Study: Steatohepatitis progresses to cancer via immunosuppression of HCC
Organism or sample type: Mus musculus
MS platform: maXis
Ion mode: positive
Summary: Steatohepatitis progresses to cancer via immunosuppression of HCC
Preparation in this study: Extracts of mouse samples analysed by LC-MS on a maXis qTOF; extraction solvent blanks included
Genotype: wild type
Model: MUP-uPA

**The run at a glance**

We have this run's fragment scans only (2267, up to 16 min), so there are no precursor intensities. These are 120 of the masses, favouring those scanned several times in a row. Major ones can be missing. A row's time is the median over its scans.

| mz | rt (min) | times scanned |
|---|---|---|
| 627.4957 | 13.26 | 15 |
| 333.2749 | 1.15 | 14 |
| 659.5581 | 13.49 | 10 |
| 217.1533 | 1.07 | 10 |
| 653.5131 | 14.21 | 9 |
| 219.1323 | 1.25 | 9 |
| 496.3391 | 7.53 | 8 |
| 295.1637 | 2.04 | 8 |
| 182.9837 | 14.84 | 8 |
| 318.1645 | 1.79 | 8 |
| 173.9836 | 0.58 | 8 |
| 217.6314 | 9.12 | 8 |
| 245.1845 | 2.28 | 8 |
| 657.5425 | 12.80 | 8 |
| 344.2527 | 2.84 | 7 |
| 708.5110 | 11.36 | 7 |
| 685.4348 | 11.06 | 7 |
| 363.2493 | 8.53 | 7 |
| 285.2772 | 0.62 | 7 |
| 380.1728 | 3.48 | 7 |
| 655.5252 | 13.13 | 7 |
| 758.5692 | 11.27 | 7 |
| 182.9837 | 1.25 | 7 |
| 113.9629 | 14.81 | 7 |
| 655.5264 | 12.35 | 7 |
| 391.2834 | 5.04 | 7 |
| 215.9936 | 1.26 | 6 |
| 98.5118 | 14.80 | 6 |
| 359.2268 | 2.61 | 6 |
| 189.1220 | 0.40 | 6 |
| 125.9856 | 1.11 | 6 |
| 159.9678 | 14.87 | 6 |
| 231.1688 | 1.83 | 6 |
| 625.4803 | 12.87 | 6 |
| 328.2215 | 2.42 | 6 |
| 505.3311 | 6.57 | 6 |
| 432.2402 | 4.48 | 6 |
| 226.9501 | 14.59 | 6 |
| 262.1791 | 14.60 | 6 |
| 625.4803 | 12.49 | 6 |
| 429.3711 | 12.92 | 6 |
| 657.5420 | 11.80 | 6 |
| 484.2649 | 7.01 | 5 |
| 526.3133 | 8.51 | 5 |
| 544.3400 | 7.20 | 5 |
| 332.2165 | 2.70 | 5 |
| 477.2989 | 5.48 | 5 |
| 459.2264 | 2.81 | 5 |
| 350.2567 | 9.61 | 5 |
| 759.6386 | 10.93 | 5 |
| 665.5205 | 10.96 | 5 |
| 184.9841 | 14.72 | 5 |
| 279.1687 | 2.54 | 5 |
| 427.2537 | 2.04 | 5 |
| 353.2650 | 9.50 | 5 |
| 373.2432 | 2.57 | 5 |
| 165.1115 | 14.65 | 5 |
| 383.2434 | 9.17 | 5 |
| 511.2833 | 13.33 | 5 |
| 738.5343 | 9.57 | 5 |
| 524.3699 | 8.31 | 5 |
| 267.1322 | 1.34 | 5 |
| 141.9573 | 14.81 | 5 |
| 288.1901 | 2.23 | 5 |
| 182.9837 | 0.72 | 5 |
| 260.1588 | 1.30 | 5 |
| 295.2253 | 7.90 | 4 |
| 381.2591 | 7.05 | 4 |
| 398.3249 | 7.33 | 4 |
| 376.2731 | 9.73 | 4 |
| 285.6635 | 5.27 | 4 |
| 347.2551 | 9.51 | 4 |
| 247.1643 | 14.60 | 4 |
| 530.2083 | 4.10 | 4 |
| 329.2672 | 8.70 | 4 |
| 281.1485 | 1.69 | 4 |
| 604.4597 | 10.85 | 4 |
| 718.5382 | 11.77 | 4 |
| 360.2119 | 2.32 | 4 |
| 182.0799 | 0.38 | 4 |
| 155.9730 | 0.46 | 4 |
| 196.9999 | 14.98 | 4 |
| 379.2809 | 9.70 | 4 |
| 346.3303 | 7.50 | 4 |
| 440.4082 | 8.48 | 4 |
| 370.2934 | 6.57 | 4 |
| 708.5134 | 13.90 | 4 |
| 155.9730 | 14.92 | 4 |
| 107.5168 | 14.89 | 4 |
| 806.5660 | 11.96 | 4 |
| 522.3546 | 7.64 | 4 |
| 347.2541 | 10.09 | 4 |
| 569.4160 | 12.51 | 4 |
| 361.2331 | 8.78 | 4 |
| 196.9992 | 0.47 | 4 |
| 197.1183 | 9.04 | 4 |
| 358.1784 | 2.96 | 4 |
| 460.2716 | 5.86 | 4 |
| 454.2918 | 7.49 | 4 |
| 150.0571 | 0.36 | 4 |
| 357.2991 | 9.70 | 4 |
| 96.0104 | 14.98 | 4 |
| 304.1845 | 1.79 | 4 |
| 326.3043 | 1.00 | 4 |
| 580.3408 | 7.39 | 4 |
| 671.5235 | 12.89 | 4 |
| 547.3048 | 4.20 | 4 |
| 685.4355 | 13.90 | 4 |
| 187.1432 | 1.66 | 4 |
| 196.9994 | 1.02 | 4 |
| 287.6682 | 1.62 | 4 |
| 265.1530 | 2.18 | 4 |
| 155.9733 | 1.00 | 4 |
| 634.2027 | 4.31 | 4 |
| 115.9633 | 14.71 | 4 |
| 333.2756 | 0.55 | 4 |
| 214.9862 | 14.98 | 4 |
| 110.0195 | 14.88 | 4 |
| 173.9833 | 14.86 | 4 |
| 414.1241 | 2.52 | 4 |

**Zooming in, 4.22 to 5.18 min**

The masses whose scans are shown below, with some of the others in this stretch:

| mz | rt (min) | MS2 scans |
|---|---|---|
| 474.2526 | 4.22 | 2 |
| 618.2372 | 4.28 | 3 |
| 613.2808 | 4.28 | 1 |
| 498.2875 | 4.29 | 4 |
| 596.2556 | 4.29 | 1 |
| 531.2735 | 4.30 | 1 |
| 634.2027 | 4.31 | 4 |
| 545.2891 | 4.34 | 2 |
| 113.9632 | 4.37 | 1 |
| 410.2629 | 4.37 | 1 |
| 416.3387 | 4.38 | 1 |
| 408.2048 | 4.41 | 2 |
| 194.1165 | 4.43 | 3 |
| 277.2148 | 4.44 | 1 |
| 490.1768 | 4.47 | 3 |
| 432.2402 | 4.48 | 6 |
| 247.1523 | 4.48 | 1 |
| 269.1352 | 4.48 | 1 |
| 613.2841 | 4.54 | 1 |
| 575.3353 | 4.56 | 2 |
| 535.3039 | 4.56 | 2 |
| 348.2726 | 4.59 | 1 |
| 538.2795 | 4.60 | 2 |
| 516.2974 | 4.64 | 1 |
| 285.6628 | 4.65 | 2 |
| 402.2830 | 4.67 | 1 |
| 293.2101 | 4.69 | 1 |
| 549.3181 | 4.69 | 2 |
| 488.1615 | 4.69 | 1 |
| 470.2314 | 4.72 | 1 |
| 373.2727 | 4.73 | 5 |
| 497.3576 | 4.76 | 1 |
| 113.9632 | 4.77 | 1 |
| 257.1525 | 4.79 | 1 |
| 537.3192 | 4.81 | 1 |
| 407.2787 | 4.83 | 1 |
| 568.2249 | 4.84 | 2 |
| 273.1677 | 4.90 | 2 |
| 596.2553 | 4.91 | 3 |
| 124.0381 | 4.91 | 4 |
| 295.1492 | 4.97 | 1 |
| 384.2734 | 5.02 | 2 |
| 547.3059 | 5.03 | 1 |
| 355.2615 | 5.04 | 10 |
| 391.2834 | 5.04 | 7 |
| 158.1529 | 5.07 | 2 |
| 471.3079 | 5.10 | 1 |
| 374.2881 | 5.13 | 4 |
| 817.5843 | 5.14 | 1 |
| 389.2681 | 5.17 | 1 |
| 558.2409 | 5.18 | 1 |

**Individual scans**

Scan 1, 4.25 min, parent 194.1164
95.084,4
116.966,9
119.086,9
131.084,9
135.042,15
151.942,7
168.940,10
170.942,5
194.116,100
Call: Ion formula probably C11H16NO2+. Confidence 0.51.
Fragment ions:
194.116 = C11H16NO2+ (precursor)
135.042 = C8H7O2+ (loss of C3H9N)
131.084 = C10H11+ (loss of CH5NO2)
119.086 = C9H11+ (loss of C2H5NO2)
95.084 = C7H11+ (loss of C4H5NO2)

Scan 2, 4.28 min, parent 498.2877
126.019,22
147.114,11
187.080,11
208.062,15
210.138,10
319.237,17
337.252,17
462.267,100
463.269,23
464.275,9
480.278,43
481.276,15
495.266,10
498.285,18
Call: [M+H-H2O]+ of C26H45NO7S; probably Taurocholic acid, CC(CCC(=O)NCCS(=O)(=O)O)C1CCC2C3C(O)CC4CC(O)CCC4(C)C3CC(O)C12C or a near isomer. Confidence 0.73.
Fragment ions:
498.285 = C26H44NO6S+ (precursor)
480.278 = C26H42NO5S+ (loss of H2O)
462.267 = C26H40NO4S+ (loss of 2 H2O)
319.237 = C24H31+
208.062 = C7H14NO4S+
126.019 = C5H4NO3+
Chance of each structure:
0.10 Taurocholic acid, CC(CCC(=O)NCCS(=O)(=O)O)C1CCC2C3C(O)CC4CC(O)CCC4(C)C3CC(O)C12C as [M+H-H2O]+
0.04 CC(CCC(=O)NCCS(=O)(=O)O)C1CCC2C3C=CC4CC(O)CCC4(C)C3CC(O)C12C as [M+H]+ (in silico)
0.86 not listed

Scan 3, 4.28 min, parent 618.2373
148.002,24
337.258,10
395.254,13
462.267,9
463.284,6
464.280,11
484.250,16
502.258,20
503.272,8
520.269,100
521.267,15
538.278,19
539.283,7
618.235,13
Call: [M+Na]+ of C26H45NO10S2; a weak lead is 3-Sulfocholyltaurine, CC(CCC(=O)NCCS(=O)(=O)O)C1CCC2C3C(O)CC4CC(OS(=O)(=O)O)CCC4(C)C3CC(O)C12C or something close to it. Confidence 0.51.
Fragment ions:
618.235 = C26H45NNaO10S2+ (precursor)
538.278 = C26H45NNaO7S+ (loss of SO3)
521.267 = C26H42NaO9+ (loss of H3NOS2)
520.269 = C26H43NNaO6S+ (loss of H2O4S)
Chance of each structure for C26H45NO10S2 [M+Na]+:
0.17 3-Sulfocholyltaurine, CC(CCC(=O)NCCS(=O)(=O)O)C1CCC2C3C(O)CC4CC(OS(=O)(=O)O)CCC4(C)C3CC(O)C12C
0.06 CC(CCC(=O)NCCS(=O)(=O)O)C1CCC2C3C(OS(=O)(=O)O)CC4CC(O)CCC4(C)C3CC(O)C12C
0.03 CC(CCC(=O)NCCS(=O)(=O)O)C1CCC2C3C(O)CC4CC(O)CCC4(C)C3CC(OS(=O)(=O)O)C12C (in silico)
0.74 not listed

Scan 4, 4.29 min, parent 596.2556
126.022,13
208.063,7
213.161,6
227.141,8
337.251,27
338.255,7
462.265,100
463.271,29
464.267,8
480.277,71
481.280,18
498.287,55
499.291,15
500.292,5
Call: Elutes with scan 3, and together they fit one molecule, C26H45NO10S2, as [M+Na]+ there and [M+H]+ here. [M+H]+ of C26H45NO10S2; a weak lead is 3-Sulfocholyltaurine, CC(CCC(=O)NCCS(=O)(=O)O)C1CCC2C3C(O)CC4CC(OS(=O)(=O)O)CCC4(C)C3CC(O)C12C or something close to it. Confidence 0.52. Likely class: Steroids and steroid derivatives.
Fragment ions:
498.287 = C26H44NO6S+ (loss of H2O4S)
227.141 = C16H19O+
213.161 = C16H21+
208.063 = C7H14NO4S+
126.022 = C2H8NO3S+
Chance of each structure for C26H45NO10S2 [M+H]+:
0.32 3-Sulfocholyltaurine, CC(CCC(=O)NCCS(=O)(=O)O)C1CCC2C3C(O)CC4CC(OS(=O)(=O)O)CCC4(C)C3CC(O)C12C
0.07 CC(CCC(=O)NCCS(=O)(=O)O)C1CCC2C3C(OS(=O)(=O)O)CC4CC(O)CCC4(C)C3CC(O)C12C
0.03 CC(CCC(=O)NCCS(=O)(=O)O)C1CCC2C3C(OS(=O)(=O)O)C(O)C4CC(O)CCC4(C)C3CCC12C
0.58 not listed

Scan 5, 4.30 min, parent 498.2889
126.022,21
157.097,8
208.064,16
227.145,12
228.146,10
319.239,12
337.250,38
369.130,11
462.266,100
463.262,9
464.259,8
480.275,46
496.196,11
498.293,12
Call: [M+H-H2O]+ of C26H45NO7S; probably Taurocholic acid, CC(CCC(=O)NCCS(=O)(=O)O)C1CCC2C3C(O)CC4CC(O)CCC4(C)C3CC(O)C12C or a near isomer. Confidence 0.87.
Fragment ions:
480.275 = C26H42NO5S+ (loss of H2O)
462.266 = C26H40NO4S+ (loss of 2 H2O)
319.239 = C24H31+
227.145 = C13H23OS+
208.064 = C7H14NO4S+
126.022 = C2H8NO3S+
Chance of each structure for C26H45NO7S [M+H-H2O]+:
0.46 Taurocholic acid, CC(CCC(=O)NCCS(=O)(=O)O)C1CCC2C3C(O)CC4CC(O)CCC4(C)C3CC(O)C12C
0.54 not listed

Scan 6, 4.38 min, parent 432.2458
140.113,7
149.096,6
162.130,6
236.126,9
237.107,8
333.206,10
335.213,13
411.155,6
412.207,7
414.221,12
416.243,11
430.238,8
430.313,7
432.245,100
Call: Likely formula C21H35N3O5 ([M+Na]+, ion C21H35N3NaO5+). This ion alone may not settle the call. Confidence 0.88.
Fragment ions:
432.245 = C21H35N3NaO5+ (precursor)
333.206 = C20H29O4+ (loss of CH6N3NaO)
237.107 = C11H18NaO4+
149.096 = C10H13O+

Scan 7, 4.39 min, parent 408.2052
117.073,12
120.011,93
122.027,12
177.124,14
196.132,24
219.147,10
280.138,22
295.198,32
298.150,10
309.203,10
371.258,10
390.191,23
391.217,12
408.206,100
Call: Candidate ion formulas, none certain: C18H34NO7S+, score 0.26. Mass differences fit H2O to 390.191.

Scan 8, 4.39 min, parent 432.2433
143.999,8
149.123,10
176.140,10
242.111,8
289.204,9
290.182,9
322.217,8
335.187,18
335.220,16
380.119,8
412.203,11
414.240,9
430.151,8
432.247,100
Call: Likely formula C21H35N3O5 ([M+Na]+, ion C21H35N3NaO5+). This ion alone may not settle the call. Confidence 0.78.
Fragment ions:
432.247 = C21H35N3NaO5+ (precursor)
335.187 = C19H27O5+ (loss of C2H8N3Na)

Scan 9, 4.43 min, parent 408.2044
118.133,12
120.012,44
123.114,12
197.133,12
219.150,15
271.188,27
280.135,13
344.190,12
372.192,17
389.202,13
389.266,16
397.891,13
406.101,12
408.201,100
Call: Mass differences fit CH2O2 + H2O to 344.190. By mass alone: 118.133 C5H16N3+.

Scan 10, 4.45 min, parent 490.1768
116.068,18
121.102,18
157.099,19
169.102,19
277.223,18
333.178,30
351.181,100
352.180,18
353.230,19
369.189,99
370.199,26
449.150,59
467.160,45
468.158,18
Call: By mass alone: 121.102 C9H13+.

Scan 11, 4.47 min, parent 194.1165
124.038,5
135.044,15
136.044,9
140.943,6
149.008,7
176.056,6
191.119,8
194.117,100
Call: Ion formula probably C11H16NO2+.

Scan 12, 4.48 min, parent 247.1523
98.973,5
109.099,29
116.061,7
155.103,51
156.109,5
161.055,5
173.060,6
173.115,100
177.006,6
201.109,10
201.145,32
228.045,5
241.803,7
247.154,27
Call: Mass differences fit CH2O2 to 201.145, C2H6O to 201.109.

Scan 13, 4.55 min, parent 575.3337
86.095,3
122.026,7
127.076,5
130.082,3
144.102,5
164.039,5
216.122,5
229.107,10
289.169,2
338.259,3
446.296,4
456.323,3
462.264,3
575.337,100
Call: By mass alone: 86.095 C5H12N+. Commonly read as 86.095 (leucine or isoleucine immonium), though other structures fit.

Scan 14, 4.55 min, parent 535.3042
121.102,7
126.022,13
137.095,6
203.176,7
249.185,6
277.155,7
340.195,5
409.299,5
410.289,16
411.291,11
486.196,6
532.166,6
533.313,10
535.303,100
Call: Ion formula probably C25H47N2O8S+. This scan alone may not settle the call. Confidence 0.72.
Fragment ions:
535.303 = C25H47N2O8S+ (precursor)
203.176 = C10H23N2O2+
137.095 = C9H13O+
126.022 = C2H8NO3S+
121.102 = C9H13+
Chance of each structure for C25H46N2O8S [M+H]+:
0.13 C[N+](C)(C)CC(CC(=O)[O-])OC(=O)CCCCCCCC=CCCCCCC(=O)NCCS(=O)(=O)O (in silico)
0.87 not listed

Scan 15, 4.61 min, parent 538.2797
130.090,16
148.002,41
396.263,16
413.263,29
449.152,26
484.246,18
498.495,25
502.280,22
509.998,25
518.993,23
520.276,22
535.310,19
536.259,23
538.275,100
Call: Ion formula probably C26H45NNaO7S+. Confidence 0.59. Likely class: Steroids and steroid derivatives.

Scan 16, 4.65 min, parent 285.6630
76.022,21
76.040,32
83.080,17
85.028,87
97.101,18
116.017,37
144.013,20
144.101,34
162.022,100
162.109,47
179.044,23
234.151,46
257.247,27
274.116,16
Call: By mass alone: 85.028 C4H5O2+, 76.040 C2H6NO2+.

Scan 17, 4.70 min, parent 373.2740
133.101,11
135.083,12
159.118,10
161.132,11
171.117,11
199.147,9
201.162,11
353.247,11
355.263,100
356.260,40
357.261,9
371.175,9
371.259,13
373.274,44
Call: Ion formula probably C24H37O3+. Confidence 0.83.
Fragment ions:
373.274 = C24H37O3+ (precursor)
355.263 = C24H35O2+ (loss of H2O)
201.162 = C15H21+
199.147 = C15H19+
171.117 = C13H15+
161.132 = C12H17+
133.101 = C10H13+

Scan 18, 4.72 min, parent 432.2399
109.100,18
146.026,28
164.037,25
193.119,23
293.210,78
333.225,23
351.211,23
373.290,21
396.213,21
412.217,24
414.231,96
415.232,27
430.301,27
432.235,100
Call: Mass differences fit H2O to 414.231.

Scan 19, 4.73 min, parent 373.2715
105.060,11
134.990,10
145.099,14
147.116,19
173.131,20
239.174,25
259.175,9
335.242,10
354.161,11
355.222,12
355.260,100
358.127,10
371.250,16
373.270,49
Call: Ion formula probably C24H37O3+. Confidence 0.59.
Fragment ions:
373.270 = C24H37O3+ (precursor)
355.260 = C24H35O2+ (loss of H2O)
173.131 = C13H17+
147.116 = C11H15+
145.099 = C11H13+

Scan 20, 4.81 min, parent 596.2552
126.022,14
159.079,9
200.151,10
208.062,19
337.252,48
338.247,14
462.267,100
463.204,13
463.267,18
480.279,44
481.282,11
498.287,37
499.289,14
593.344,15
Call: [M+H]+ of C26H45NO10S2; a weak lead is 3-Sulfocholyltaurine, CC(CCC(=O)NCCS(=O)(=O)O)C1CCC2C3C(O)CC4CC(OS(=O)(=O)O)CCC4(C)C3CC(O)C12C or something close to it. Confidence 0.51.
Fragment ions:
498.287 = C26H44NO6S+ (loss of H2O4S)
463.267 = C23H43O7S+
208.062 = C7H14NO4S+
159.079 = C11H11O+
126.022 = C2H8NO3S+
Chance of each structure for C26H45NO10S2 [M+H]+:
0.32 3-Sulfocholyltaurine, CC(CCC(=O)NCCS(=O)(=O)O)C1CCC2C3C(O)CC4CC(OS(=O)(=O)O)CCC4(C)C3CC(O)C12C
0.07 CC(CCC(=O)NCCS(=O)(=O)O)C1CCC2C3C(OS(=O)(=O)O)CC4CC(O)CCC4(C)C3CC(O)C12C
0.03 CC(CCC(=O)NCCS(=O)(=O)O)C1CCC2C3C(OS(=O)(=O)O)C(O)C4CC(O)CCC4(C)C3CCC12C
0.58 not listed

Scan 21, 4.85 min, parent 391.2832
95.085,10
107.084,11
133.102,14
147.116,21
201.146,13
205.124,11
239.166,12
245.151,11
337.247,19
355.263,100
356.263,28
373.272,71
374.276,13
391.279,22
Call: The ion is C24H39O4+. Confidence 1.00.
Fragment ions:
391.279 = C24H39O4+ (precursor)
373.272 = C24H37O3+ (loss of H2O)
355.263 = C24H35O2+ (loss of 2 H2O)
245.151 = C16H21O2+
201.146 = C11H21O3+
147.116 = C11H15+
133.102 = C10H13+
107.084 = C8H11+
95.085 = C7H11+

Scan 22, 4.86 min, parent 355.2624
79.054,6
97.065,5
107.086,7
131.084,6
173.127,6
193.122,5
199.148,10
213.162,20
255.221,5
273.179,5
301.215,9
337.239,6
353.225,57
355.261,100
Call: The ion is C24H35O2+. This scan alone may not settle the call.

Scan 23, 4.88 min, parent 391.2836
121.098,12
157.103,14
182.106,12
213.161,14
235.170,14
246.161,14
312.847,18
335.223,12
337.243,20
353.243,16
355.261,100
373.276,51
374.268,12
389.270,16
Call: The ion is C24H39O4+.

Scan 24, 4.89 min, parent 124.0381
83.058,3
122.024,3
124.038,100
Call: Ion formula probably C6H6NO2+. This scan alone may not settle the call.

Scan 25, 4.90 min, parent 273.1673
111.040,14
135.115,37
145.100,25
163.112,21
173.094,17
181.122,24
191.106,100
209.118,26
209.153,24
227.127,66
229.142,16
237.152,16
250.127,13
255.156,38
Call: Likely formula C14H24O5 ([M+H]+, ion C14H25O5+). This scan alone may not settle the call. Confidence 0.75.
Fragment ions:
255.156 = C14H23O4+ (loss of H2O)
229.142 = C12H21O4+ (loss of C2H4O)
227.127 = C12H19O4+ (loss of C2H6O)
209.153 = C13H21O2+ (loss of CH2O2 + H2O)
209.118 = C12H17O3+
191.106 = C12H15O2+
181.122 = C11H17O2+ (loss of C3H8O3)
173.094 = C12H13O+
163.112 = C11H15O+
145.100 = C11H13+
135.115 = C10H15+

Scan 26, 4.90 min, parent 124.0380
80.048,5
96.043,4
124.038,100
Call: [M+H]+ of C6H5NO2, probably nicotinic acid, O=C(O)c1cccnc1. This scan alone may not settle the call. Confidence 0.72.
Fragment ions:
124.038 = C6H6NO2+ (precursor)
96.043 = C5H6NO+ (loss of CO)
80.048 = C5H6N+ (loss of CO2)
Chance of each structure for C6H5NO2 [M+H]+:
0.72 nicotinic acid, O=C(O)c1cccnc1
0.28 not listed

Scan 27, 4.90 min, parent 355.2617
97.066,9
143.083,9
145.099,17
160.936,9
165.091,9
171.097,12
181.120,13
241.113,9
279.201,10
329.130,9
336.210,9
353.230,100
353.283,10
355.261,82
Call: The ion is C24H35O2+. This scan alone may not settle the call.

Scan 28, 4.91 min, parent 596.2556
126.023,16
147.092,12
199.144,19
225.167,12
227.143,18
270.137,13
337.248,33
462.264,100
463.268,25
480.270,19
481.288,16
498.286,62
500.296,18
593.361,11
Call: Likely formula C26H45NO10S2 ([M+H]+, ion C26H46NO10S2+). Confidence 0.75.
Fragment ions:
498.286 = C26H44NO6S+ (loss of H2O4S)
337.248 = C24H33O+
270.137 = C10H24NO5S+
225.167 = C14H25S+
126.023 = C2H8NO3S+
Chance of each structure for C26H45NO10S2 [M+H]+:
0.21 3-Sulfocholyltaurine, CC(CCC(=O)NCCS(=O)(=O)O)C1CCC2C3C(O)CC4CC(OS(=O)(=O)O)CCC4(C)C3CC(O)C12C
0.08 CC(CCC(=O)NCCS(=O)(=O)O)C1CCC2C3C(OS(=O)(=O)O)CC4CC(O)CCC4(C)C3CC(O)C12C
0.06 CC(CCC(=O)NCCS(=O)(=O)O)C1CCC2C3C(OS(=O)(=O)O)C(O)C4CC(O)CCC4(C)C3CCC12C
0.65 not listed

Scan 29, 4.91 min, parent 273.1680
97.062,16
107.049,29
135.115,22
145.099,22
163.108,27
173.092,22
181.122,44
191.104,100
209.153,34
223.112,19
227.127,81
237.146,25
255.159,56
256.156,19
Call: Likely formula C14H24O5 ([M+H]+, ion C14H25O5+). Confidence 0.81.
Fragment ions:
255.159 = C14H23O4+ (loss of H2O)
237.146 = C14H21O3+ (loss of 2 H2O)
227.127 = C12H19O4+ (loss of C2H6O)
209.153 = C13H21O2+ (loss of CH2O2 + H2O)
191.104 = C12H15O2+
181.122 = C11H17O2+ (loss of C3H8O3)
145.099 = C11H13+
135.115 = C10H15+
107.049 = C7H7O+

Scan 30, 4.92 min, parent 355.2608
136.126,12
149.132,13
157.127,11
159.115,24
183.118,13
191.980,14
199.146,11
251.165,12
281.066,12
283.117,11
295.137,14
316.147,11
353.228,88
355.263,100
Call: The ion is C24H35O2+. This scan alone may not settle the call. Some main peaks are unassigned, so the spectrum may be mixed.

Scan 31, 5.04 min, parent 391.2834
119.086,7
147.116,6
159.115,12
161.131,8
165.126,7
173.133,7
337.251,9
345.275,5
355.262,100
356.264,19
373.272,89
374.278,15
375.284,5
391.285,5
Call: The ion is C24H39O4+. Confidence 1.00. Likely class: Steroids and steroid derivatives.
Fragment ions:
391.285 = C24H39O4+ (precursor)
373.272 = C24H37O3+ (loss of H2O)
355.262 = C24H35O2+ (loss of 2 H2O)
345.275 = C23H37O2+ (loss of CH2O2)
337.251 = C24H33O+ (loss of 3 H2O)
173.133 = C13H17+
165.126 = C11H17O+
161.131 = C12H17+
159.115 = C12H15+
147.116 = C11H15+
119.086 = C9H11+

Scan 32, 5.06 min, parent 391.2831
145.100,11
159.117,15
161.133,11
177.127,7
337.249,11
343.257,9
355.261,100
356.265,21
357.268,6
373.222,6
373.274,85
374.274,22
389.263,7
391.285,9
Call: Level 3: C24H38O4 | [M+H]+ | 3a,7k-chenodeoxy-cholic-acid or isomer | CC(CCC(=O)O)C1CCC2C3C(=O)CC4CC(O)CCC4(C)C3CCC12C Ambiguous: 12-Ketolithocholic acid (CC(CCC(=O)O)C1CCC2C3CCC4CC(O)CCC4(C)C3CC(=O)C12C) fits too.
Fragment ions:
391.285 = C24H39O4+ (precursor)
373.274 = C24H37O3+ (loss of H2O)
355.261 = C24H35O2+ (loss of 2 H2O)
337.249 = C24H33O+ (loss of 3 H2O)

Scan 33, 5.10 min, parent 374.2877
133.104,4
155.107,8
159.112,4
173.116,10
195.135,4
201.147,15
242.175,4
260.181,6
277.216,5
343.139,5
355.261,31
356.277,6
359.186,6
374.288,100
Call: Mass differences fit H2O to 356.277.

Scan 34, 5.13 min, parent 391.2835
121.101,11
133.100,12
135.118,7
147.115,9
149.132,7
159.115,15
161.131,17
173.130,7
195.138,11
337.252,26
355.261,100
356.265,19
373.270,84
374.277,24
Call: The ion is C24H39O4+. Confidence 1.00.
Fragment ions:
373.270 = C24H37O3+ (loss of H2O)
355.261 = C24H35O2+ (loss of 2 H2O)
337.252 = C24H33O+ (loss of 3 H2O)
195.138 = C12H19O2+
173.130 = C13H17+
161.131 = C12H17+
159.115 = C12H15+
149.132 = C11H17+
147.115 = C11H15+
133.100 = C10H13+
121.101 = C9H13+

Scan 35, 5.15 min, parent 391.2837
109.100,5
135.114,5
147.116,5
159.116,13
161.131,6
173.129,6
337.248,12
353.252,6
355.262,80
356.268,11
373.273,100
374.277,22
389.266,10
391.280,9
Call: The ion is C24H39O4+. Confidence 1.00.
Fragment ions:
391.280 = C24H39O4+ (precursor)
373.273 = C24H37O3+ (loss of H2O)
355.262 = C24H35O2+ (loss of 2 H2O)
337.248 = C24H33O+ (loss of 3 H2O)
161.131 = C12H17+
159.116 = C12H15+
147.116 = C11H15+
109.100 = C8H13+

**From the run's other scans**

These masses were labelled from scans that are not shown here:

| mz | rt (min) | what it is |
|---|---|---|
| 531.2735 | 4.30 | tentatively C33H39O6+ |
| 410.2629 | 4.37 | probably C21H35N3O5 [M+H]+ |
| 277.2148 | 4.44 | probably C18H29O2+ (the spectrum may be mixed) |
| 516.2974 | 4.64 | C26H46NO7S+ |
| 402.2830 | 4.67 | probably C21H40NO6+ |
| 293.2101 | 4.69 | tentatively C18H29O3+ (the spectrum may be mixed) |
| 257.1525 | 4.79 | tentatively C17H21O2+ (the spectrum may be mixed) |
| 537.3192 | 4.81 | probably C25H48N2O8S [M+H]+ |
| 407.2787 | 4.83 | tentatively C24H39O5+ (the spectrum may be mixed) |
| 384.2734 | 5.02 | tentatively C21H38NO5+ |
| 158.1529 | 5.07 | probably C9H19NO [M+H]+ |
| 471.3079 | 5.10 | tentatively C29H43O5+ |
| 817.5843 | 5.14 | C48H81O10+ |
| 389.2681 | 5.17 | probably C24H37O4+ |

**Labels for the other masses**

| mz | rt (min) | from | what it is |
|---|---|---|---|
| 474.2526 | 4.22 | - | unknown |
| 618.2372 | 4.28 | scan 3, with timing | probably [M+Na]+ of the molecule that gives 596.2556 (tentatively 3-Sulfocholyltaurine or an isomer) |
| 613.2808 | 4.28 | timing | probably [M+NH4]+ of the molecule that gives 596.2556 (tentatively 3-Sulfocholyltaurine or an isomer) |
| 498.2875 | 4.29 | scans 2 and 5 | likely Taurocholic acid or an isomer, C26H45NO7S [M+H-H2O]+ |
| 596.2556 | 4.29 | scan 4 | tentatively 3-Sulfocholyltaurine or an isomer, C26H45NO10S2 [M+H]+ |
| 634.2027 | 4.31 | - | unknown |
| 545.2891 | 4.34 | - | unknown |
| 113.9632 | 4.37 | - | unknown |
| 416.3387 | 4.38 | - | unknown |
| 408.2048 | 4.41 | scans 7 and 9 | unknown |
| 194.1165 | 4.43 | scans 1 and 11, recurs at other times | tentatively C11H16NO2+ (perhaps background, or a peak's tail) |
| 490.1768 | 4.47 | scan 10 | unknown |
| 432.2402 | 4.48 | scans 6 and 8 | probably C21H35N3O5 [M+Na]+ |
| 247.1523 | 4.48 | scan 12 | unknown |
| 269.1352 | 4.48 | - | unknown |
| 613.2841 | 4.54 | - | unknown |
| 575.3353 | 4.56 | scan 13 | unknown |
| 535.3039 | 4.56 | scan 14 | tentatively C25H47N2O8S+ |
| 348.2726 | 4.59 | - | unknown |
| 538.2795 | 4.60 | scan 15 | tentatively C26H45NNaO7S+ |
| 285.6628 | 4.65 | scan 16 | unknown |
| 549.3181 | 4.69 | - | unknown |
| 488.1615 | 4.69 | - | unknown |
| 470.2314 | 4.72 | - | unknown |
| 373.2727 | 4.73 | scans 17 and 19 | tentatively C24H37O3+ |
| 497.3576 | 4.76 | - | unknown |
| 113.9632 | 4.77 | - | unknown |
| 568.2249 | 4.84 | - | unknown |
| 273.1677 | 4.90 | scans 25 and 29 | probably C14H24O5 [M+H]+ |
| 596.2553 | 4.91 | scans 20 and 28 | tentatively 3-Sulfocholyltaurine or an isomer, C26H45NO10S2 [M+H]+ |
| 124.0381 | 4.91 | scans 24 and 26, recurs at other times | likely nicotinic acid, C6H5NO2 [M+H]+ (perhaps background, or a peak's tail) |
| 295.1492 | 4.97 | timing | probably [M+Na]+ of the molecule that gives 273.1677 (C14H24O5) |
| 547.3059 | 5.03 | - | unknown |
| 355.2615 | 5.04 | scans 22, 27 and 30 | probably C24H35O2+ |
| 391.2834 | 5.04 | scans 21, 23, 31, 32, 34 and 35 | tentatively 3a,7k-chenodeoxy-cholic-acid or an isomer, C24H38O4 [M+H]+ |
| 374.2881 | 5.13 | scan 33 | unknown |
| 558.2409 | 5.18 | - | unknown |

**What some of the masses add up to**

- At 4.29 min, 3 masses probably come from one molecule, tentatively 3-Sulfocholyltaurine or an isomer (C26H45NO10S2): 596.2556 [M+H]+, 618.2372 [M+Na]+ and 613.2808 [M+NH4]+.
- At 4.90 min, 2 masses probably come from one molecule, C14H24O5: 273.1677 [M+H]+ and 295.1492 [M+Na]+.